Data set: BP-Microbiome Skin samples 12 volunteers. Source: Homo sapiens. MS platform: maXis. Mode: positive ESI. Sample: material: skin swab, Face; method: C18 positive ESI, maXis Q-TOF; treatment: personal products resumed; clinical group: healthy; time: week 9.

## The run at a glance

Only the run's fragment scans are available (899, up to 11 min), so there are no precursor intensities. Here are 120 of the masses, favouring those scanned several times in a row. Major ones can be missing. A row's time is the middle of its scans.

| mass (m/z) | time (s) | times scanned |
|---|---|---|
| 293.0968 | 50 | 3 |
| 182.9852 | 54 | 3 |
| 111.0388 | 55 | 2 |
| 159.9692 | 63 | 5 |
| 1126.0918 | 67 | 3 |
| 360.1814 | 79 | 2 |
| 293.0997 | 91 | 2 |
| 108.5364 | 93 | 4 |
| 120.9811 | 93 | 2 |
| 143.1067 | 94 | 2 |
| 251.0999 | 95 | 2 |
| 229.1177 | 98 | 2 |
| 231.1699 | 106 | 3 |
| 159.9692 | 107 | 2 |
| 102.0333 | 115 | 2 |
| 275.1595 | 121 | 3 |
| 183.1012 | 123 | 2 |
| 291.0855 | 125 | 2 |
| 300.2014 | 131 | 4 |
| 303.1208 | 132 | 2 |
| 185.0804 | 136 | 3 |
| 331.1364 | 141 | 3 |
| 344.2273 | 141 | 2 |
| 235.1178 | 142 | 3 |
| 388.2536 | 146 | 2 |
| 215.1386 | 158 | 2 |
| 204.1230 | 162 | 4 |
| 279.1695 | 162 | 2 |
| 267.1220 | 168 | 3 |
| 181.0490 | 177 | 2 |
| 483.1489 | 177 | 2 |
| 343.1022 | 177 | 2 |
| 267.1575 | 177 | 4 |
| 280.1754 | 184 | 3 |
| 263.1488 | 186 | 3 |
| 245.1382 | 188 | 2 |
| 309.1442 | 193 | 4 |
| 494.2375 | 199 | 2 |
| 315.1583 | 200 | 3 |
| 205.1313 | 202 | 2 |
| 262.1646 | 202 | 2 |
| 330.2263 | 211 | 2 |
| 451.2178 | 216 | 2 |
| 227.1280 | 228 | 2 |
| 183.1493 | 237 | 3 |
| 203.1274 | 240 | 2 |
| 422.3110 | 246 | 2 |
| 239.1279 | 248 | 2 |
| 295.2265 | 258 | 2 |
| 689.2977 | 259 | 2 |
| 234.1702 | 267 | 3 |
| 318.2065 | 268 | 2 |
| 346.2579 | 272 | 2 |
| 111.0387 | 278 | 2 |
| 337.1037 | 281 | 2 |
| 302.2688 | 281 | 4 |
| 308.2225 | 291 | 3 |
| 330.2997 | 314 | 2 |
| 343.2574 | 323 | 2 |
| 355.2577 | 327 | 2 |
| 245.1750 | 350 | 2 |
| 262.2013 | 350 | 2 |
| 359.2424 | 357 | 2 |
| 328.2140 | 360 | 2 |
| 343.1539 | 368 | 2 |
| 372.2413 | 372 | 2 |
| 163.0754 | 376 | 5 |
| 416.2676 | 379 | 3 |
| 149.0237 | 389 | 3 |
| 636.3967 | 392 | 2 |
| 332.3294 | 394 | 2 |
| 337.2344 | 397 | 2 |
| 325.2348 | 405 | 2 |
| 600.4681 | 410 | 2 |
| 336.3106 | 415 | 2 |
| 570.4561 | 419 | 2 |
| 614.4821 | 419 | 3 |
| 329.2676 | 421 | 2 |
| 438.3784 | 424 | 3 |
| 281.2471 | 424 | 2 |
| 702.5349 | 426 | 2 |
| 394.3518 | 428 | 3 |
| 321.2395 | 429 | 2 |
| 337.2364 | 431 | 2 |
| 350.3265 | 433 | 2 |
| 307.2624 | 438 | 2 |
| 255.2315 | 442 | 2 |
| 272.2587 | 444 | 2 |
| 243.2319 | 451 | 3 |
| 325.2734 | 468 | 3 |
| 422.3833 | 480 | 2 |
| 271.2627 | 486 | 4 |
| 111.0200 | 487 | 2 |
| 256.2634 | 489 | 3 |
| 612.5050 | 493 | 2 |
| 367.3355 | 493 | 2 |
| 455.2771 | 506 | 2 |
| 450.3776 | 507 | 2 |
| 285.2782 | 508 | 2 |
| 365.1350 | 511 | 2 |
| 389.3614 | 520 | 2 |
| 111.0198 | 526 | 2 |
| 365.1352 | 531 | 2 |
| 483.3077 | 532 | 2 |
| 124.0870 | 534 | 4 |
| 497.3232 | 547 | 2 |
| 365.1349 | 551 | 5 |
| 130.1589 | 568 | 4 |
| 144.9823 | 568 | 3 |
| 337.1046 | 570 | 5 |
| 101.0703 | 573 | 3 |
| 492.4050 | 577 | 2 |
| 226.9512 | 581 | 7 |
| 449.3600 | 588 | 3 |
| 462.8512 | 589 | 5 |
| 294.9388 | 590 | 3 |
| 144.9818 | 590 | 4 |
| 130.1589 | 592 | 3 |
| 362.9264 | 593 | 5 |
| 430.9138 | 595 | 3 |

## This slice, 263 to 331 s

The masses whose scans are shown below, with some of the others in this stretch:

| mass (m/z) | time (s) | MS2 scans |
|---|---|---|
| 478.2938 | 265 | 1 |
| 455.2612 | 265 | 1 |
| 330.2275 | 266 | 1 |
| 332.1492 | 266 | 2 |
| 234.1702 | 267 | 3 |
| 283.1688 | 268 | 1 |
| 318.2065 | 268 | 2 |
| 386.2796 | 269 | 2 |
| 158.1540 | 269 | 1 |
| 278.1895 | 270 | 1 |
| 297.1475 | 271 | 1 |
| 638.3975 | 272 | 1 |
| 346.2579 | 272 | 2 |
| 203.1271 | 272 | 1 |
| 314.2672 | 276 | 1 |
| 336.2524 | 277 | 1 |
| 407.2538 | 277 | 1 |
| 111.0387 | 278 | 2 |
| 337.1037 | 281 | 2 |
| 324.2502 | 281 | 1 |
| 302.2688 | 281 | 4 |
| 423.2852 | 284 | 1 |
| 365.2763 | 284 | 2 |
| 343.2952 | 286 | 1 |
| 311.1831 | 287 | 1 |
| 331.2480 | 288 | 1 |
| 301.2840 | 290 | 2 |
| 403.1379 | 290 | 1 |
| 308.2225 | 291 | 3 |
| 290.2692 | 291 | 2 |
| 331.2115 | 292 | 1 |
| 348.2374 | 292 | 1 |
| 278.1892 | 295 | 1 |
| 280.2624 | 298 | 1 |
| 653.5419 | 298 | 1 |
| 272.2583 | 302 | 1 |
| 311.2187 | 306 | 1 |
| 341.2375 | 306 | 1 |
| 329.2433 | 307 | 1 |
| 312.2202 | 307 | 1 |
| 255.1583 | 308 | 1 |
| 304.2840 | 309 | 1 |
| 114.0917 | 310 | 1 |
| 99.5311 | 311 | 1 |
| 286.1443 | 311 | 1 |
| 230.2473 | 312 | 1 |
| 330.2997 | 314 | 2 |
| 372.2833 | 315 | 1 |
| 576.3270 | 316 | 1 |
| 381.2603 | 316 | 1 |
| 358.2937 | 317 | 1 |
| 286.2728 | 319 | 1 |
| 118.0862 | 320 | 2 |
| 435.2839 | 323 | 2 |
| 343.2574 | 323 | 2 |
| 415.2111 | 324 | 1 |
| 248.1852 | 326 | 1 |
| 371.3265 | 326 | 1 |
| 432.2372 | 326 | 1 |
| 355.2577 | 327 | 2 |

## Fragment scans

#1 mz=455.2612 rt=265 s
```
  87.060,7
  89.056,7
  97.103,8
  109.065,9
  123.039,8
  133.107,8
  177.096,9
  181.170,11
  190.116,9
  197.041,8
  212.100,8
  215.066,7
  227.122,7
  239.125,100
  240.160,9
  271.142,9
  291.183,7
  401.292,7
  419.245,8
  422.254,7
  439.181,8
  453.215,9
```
Ion C22H40NaO8+, likely [2M+Na]+ of C11H20O4; structure open. This ion alone may not settle the call. (p = 0.93).
Annotated peaks:
- 109.065: C7H9O+
- 197.041: C7H10NaO5+
- 239.125: C11H20NaO4+
- 291.183: C14H27O6+ (loss of C8H13NaO2)

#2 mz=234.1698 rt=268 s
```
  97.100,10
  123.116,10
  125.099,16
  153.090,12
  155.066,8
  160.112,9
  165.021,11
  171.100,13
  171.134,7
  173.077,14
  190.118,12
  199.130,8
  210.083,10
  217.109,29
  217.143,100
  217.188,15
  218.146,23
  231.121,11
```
Comes out with scan 1, and the two masses fit one molecule, C11H20O4, as [2M+Na]+ there and [M+NH4]+ here. Tentatively azelaic acid monoethyl ester, CCOC(=O)CCCCCCCC(=O)O (C11H20O4, [M+NH4]+). A better scan would help confirm this. (p = 0.62).
Possible structures for C11H20O4 [M+NH4]+ (probability):
- azelaic acid monoethyl ester, CCOC(=O)CCCCCCCC(=O)O, p=62%
- none of these, p=38%
Annotated peaks:
- 97.100: C7H13+ (loss of C4H11NO4)
- 123.116: C9H15+
- 153.090: C9H13O2+
- 171.100: C9H15O3+
- 217.143: C11H21O4+ (loss of NH3)

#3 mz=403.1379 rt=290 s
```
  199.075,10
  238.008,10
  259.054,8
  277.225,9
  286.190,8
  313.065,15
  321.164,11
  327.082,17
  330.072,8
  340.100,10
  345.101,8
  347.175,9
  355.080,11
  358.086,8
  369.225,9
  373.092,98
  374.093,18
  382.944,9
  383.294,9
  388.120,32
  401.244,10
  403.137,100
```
Ion C21H23O8+, likely [M+H]+ of C21H22O8; structure open. (p = 0.90).
Annotated peaks:
- 199.075: C13H11O2+
- 355.080: C19H15O7+
- 373.092: C19H17O8+ (loss of C2H6)
- 403.137: precursor

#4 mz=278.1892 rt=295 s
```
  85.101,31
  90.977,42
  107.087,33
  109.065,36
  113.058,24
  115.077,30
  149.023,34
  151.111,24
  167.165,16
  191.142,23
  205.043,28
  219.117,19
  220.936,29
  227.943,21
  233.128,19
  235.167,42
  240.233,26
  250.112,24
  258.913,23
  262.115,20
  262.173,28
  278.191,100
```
Tentative composition C20H24N+. A better scan would help confirm this. Much of the strong signal is not assigned to this ion.

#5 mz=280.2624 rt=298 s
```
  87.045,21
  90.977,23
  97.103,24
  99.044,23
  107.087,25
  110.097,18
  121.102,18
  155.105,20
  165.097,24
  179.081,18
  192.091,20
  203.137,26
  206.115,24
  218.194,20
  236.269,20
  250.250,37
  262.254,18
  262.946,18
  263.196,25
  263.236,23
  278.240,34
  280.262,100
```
Tentative composition C18H34NO+. A better scan would help confirm this. Much of the strong signal is not assigned to this ion.

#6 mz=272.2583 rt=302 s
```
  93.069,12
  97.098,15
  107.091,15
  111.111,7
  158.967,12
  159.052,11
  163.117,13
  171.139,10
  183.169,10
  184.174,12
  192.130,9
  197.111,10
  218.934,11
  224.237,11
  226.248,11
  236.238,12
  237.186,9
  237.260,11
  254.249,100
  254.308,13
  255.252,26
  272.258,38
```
Ion C16H34NO2+, likely [M+H]+ of C16H33NO2; structure open.

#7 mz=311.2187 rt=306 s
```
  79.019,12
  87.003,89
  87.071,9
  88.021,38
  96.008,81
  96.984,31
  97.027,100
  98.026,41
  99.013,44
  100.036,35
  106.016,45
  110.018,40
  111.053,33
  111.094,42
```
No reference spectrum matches. Formula: undetermined. Small ions: 96.008 C4H2NO2+, 79.019 C5H3O+.

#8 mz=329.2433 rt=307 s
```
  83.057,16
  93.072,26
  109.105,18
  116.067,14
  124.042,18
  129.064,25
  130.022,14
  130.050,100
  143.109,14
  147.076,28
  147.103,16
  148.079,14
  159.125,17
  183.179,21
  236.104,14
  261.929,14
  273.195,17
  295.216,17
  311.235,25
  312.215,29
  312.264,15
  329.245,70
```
Tentative composition C17H33N2O4+.

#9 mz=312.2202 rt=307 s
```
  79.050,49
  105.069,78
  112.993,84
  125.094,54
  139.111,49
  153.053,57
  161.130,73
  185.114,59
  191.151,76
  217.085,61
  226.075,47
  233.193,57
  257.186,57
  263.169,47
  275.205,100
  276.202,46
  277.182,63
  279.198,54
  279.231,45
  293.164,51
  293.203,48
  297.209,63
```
Tentative composition C17H30NO4+. This ion alone may not settle the call. Much of the strong signal is not assigned to this ion.

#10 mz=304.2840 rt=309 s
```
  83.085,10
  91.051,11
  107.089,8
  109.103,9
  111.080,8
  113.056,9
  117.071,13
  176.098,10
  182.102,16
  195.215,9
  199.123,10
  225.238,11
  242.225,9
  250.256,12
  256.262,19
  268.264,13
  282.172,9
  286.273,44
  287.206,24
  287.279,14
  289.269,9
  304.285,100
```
Tentative composition C17H38NO3+.

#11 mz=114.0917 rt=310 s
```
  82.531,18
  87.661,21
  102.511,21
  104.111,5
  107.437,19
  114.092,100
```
Tentative composition C6H12NO+. A better scan would help confirm this.

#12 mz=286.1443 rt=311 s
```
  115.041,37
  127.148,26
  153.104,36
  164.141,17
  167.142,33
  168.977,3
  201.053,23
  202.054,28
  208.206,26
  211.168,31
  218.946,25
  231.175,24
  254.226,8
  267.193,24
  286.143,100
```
Tentative composition C17H20NO3+.

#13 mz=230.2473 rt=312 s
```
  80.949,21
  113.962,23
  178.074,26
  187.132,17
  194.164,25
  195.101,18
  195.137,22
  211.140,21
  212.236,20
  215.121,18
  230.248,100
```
Tentative composition C14H32NO+. A better scan would help confirm this. Much of the strong signal is not assigned to this ion.

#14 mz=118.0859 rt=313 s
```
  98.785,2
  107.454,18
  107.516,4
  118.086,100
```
The ion is C5H12NO2+. A better scan would help confirm this.

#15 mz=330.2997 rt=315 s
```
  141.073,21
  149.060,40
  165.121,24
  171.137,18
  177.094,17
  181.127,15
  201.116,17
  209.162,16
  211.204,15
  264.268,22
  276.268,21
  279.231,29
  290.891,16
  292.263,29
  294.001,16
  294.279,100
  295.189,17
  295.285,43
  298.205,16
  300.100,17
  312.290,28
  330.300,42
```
Tentative composition C19H40NO3+.

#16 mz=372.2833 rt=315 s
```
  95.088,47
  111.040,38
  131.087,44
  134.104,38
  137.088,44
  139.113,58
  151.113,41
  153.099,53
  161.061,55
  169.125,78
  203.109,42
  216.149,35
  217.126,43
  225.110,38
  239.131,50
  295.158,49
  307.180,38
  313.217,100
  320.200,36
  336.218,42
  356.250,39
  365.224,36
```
Tentative composition C19H38N3O4+. A better scan would help confirm this. Much of the strong signal is not assigned to this ion.

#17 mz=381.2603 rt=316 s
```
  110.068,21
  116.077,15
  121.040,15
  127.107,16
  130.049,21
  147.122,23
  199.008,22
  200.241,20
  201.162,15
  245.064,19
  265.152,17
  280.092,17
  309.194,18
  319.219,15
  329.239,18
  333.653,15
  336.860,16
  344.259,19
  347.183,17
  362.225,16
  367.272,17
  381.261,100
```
Tentative composition C20H38NaO5+. This ion alone may not settle the call. Much of the strong signal is not assigned to this ion.

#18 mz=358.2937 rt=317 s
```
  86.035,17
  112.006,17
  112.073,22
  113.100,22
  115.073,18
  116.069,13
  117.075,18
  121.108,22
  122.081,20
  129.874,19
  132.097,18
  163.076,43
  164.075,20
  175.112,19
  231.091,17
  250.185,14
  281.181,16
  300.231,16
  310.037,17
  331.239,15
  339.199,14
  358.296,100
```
Tentative composition C20H40NO4+. A better scan would help confirm this. Much of the strong signal is not assigned to this ion.

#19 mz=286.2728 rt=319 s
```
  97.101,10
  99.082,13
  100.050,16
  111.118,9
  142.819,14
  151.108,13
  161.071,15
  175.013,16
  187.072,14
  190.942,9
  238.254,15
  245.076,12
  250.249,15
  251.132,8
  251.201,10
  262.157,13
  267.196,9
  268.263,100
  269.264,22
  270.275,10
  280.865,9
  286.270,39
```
Ion C17H36NO2+, likely [M+H]+ of C17H35NO2; structure open.

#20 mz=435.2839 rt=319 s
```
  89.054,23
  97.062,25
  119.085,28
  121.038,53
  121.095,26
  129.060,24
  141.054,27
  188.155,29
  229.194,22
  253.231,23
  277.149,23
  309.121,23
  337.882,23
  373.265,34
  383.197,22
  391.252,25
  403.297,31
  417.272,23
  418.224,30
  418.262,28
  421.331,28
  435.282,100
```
Tentative composition C24H39N2O5+. A better scan would help confirm this. Much of the strong signal is not assigned to this ion.

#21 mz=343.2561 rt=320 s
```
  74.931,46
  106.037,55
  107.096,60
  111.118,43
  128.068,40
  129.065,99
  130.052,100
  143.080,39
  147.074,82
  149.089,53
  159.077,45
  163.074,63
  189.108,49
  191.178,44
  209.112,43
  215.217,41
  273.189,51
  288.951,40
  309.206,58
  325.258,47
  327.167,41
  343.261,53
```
Tentative composition C18H35N2O4+. A better scan would help confirm this. Much of the strong signal is not assigned to this ion.

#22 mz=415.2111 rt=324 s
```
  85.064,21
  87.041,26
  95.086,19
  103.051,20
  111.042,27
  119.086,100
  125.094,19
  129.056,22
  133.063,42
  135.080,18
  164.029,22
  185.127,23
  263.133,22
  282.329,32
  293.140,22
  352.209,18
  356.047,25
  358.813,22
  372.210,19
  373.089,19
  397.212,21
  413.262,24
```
Tentative composition C24H31O6+. Much of the strong signal is not assigned to this ion.

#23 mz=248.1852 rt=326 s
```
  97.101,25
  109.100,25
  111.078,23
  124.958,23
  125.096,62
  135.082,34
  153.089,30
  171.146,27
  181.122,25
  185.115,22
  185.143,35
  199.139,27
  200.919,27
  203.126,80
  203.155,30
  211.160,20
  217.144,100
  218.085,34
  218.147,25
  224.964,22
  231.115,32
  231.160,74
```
Tentative composition C12H26NO4+. (p = 0.68).
Possible structures for C12H22O4 [M+NH4]+ (probability):
- 9-O-ethyl 1-O-methyl nonanedioate, CCOC(=O)CCCCCCCC(=O)OC, p=14%
- ethyl 2-(2-methoxyacetyl)-5-methylhexanoate, CCOC(=O)C(CCC(C)C)C(=O)COC, p=5%
- diethyl 2-(3-methylbutyl)propanedioate, CCOC(=O)C(CCC(C)C)C(=O)OCC, p=4%
- none of these, p=77%
Annotated peaks:
- 97.101: C7H13+ (loss of C5H13NO4)
- 109.100: C8H13+
- 125.096: C8H13O+
- 153.089: C9H13O2+
- 181.122: C11H17O2+
- 203.126: C10H19O4+ (loss of C2H7N)
- 217.144: C11H21O4+ (loss of CH5N)
- 231.160: C12H23O4+ (loss of NH3)

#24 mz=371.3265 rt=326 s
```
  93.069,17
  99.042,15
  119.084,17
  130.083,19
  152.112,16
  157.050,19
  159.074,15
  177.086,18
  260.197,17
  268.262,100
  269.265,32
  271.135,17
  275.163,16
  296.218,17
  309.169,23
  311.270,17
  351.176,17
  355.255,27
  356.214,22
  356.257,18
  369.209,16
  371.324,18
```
Tentative composition C21H43N2O3+. A better scan would help confirm this. Much of the strong signal is not assigned to this ion.

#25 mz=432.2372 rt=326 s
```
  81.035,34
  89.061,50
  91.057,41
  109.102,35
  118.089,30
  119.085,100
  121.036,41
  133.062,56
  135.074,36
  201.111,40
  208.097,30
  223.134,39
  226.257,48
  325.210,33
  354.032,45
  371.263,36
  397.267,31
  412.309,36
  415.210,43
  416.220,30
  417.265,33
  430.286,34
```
The ion is C24H34NO6+. A better scan would help confirm this. Much of the strong signal is not assigned to this ion.

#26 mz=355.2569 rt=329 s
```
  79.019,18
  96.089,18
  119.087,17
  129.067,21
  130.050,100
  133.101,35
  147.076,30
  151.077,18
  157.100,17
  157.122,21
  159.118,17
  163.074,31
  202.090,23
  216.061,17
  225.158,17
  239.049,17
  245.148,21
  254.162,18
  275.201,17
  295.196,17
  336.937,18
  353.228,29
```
A weak lead: FA 14:1 amide of glutamine, C19H34N2O4, [M+H]+. A better scan would help confirm this. (p = 0.52).
Annotated peaks:
- 79.019: C5H3O+
- 119.087: C9H11+
- 129.067: C5H9N2O2+
- 130.050: C5H8NO3+
- 133.101: C10H13+
- 147.076: C5H11N2O3+
- 151.077: C9H11O2+
- 157.100: C12H13+
- 157.122: C9H17O2+ (loss of C10H18N2O2)
- 159.118: C12H15+
- 225.158: C12H21N2O2+ (loss of C7H14O2)
- 245.148: C11H21N2O4+ (loss of C8H14)
- 275.201: C18H27O2+

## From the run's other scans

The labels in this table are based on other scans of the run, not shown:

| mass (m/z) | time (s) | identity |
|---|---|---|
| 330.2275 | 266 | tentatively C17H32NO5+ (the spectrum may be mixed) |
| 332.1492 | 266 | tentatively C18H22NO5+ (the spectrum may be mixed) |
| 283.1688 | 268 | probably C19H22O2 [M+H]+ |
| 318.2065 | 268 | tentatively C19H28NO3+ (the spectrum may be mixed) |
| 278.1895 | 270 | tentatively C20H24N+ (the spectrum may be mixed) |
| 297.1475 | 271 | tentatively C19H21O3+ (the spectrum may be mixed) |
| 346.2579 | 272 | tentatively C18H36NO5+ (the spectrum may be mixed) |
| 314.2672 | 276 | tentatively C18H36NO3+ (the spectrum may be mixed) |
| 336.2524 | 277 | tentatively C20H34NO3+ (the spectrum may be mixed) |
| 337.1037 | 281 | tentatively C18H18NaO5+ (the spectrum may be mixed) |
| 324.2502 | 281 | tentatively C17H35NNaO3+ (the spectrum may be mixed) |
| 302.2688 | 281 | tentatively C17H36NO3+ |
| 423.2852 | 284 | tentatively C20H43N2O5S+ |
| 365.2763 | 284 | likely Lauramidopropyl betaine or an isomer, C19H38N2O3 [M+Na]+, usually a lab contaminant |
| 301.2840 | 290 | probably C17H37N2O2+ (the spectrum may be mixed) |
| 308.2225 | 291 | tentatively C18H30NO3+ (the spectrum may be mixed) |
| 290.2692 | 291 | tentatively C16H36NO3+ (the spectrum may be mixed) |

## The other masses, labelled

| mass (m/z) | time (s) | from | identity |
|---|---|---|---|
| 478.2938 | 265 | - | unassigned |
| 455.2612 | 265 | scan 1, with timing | probably [2M+Na]+ of the molecule that gives 234.1702 (tentatively azelaic acid monoethyl ester) |
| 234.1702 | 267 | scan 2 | tentatively azelaic acid monoethyl ester, C11H20O4 [M+NH4]+ |
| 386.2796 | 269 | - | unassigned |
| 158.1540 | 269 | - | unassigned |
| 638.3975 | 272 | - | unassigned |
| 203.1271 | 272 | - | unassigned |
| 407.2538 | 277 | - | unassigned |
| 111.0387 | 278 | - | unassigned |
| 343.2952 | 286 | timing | probably [M+H]+ of the molecule that gives 365.2763 (likely Lauramidopropyl betaine or an isomer), usually a lab contaminant |
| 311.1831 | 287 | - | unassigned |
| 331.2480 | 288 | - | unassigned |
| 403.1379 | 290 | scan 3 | probably C21H22O8 [M+H]+ |
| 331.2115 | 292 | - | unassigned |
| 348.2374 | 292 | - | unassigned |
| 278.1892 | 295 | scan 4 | tentatively C20H24N+ (the spectrum may be mixed) |
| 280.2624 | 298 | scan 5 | tentatively C18H34NO+ (the spectrum may be mixed) |
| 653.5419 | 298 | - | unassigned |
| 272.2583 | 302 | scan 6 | probably C16H33NO2 [M+H]+ |
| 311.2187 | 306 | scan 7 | unassigned |
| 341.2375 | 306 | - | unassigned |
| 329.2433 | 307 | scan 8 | tentatively C17H33N2O4+ |
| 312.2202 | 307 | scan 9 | tentatively C17H30NO4+ (the spectrum may be mixed) |
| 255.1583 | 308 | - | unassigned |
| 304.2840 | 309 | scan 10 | tentatively C17H38NO3+ |
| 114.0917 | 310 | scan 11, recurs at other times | tentatively C6H12NO+ (perhaps background, or a peak's tail) |
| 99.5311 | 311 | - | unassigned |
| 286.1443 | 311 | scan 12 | tentatively C17H20NO3+ |
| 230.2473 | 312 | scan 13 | tentatively C14H32NO+ (the spectrum may be mixed) |
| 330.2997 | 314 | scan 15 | tentatively C19H40NO3+ |
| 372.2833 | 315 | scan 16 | tentatively C19H38N3O4+ (the spectrum may be mixed) |
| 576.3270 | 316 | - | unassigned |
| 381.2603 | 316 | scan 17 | tentatively C20H38NaO5+ (the spectrum may be mixed) |
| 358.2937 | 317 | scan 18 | tentatively C20H40NO4+ (the spectrum may be mixed) |
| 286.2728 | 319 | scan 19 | probably C17H35NO2 [M+H]+ |
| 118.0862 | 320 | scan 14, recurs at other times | probably C5H12NO2+ (perhaps background, or a peak's tail) |
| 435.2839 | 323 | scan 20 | tentatively C24H39N2O5+ (the spectrum may be mixed) |
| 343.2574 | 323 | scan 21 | tentatively C18H35N2O4+ (the spectrum may be mixed) |
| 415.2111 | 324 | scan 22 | tentatively C24H31O6+ (the spectrum may be mixed) |
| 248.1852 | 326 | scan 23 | tentatively C12H26NO4+ |
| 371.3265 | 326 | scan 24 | tentatively C21H43N2O3+ (the spectrum may be mixed) |
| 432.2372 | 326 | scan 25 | probably C24H34NO6+ (the spectrum may be mixed) |
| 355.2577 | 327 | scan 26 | tentatively FA 14:1 amide of glutamine, C19H34N2O4 [M+H]+ |

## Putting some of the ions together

- At 267 s, 2 masses probably come from one molecule, tentatively azelaic acid monoethyl ester (C11H20O4): 234.1702 [M+NH4]+ and 455.2612 [2M+Na]+.
- At 284 s, 2 masses probably come from one molecule, likely Lauramidopropyl betaine or an isomer (C19H38N2O3), usually a lab contaminant: 365.2763 [M+Na]+ and 343.2952 [M+H]+.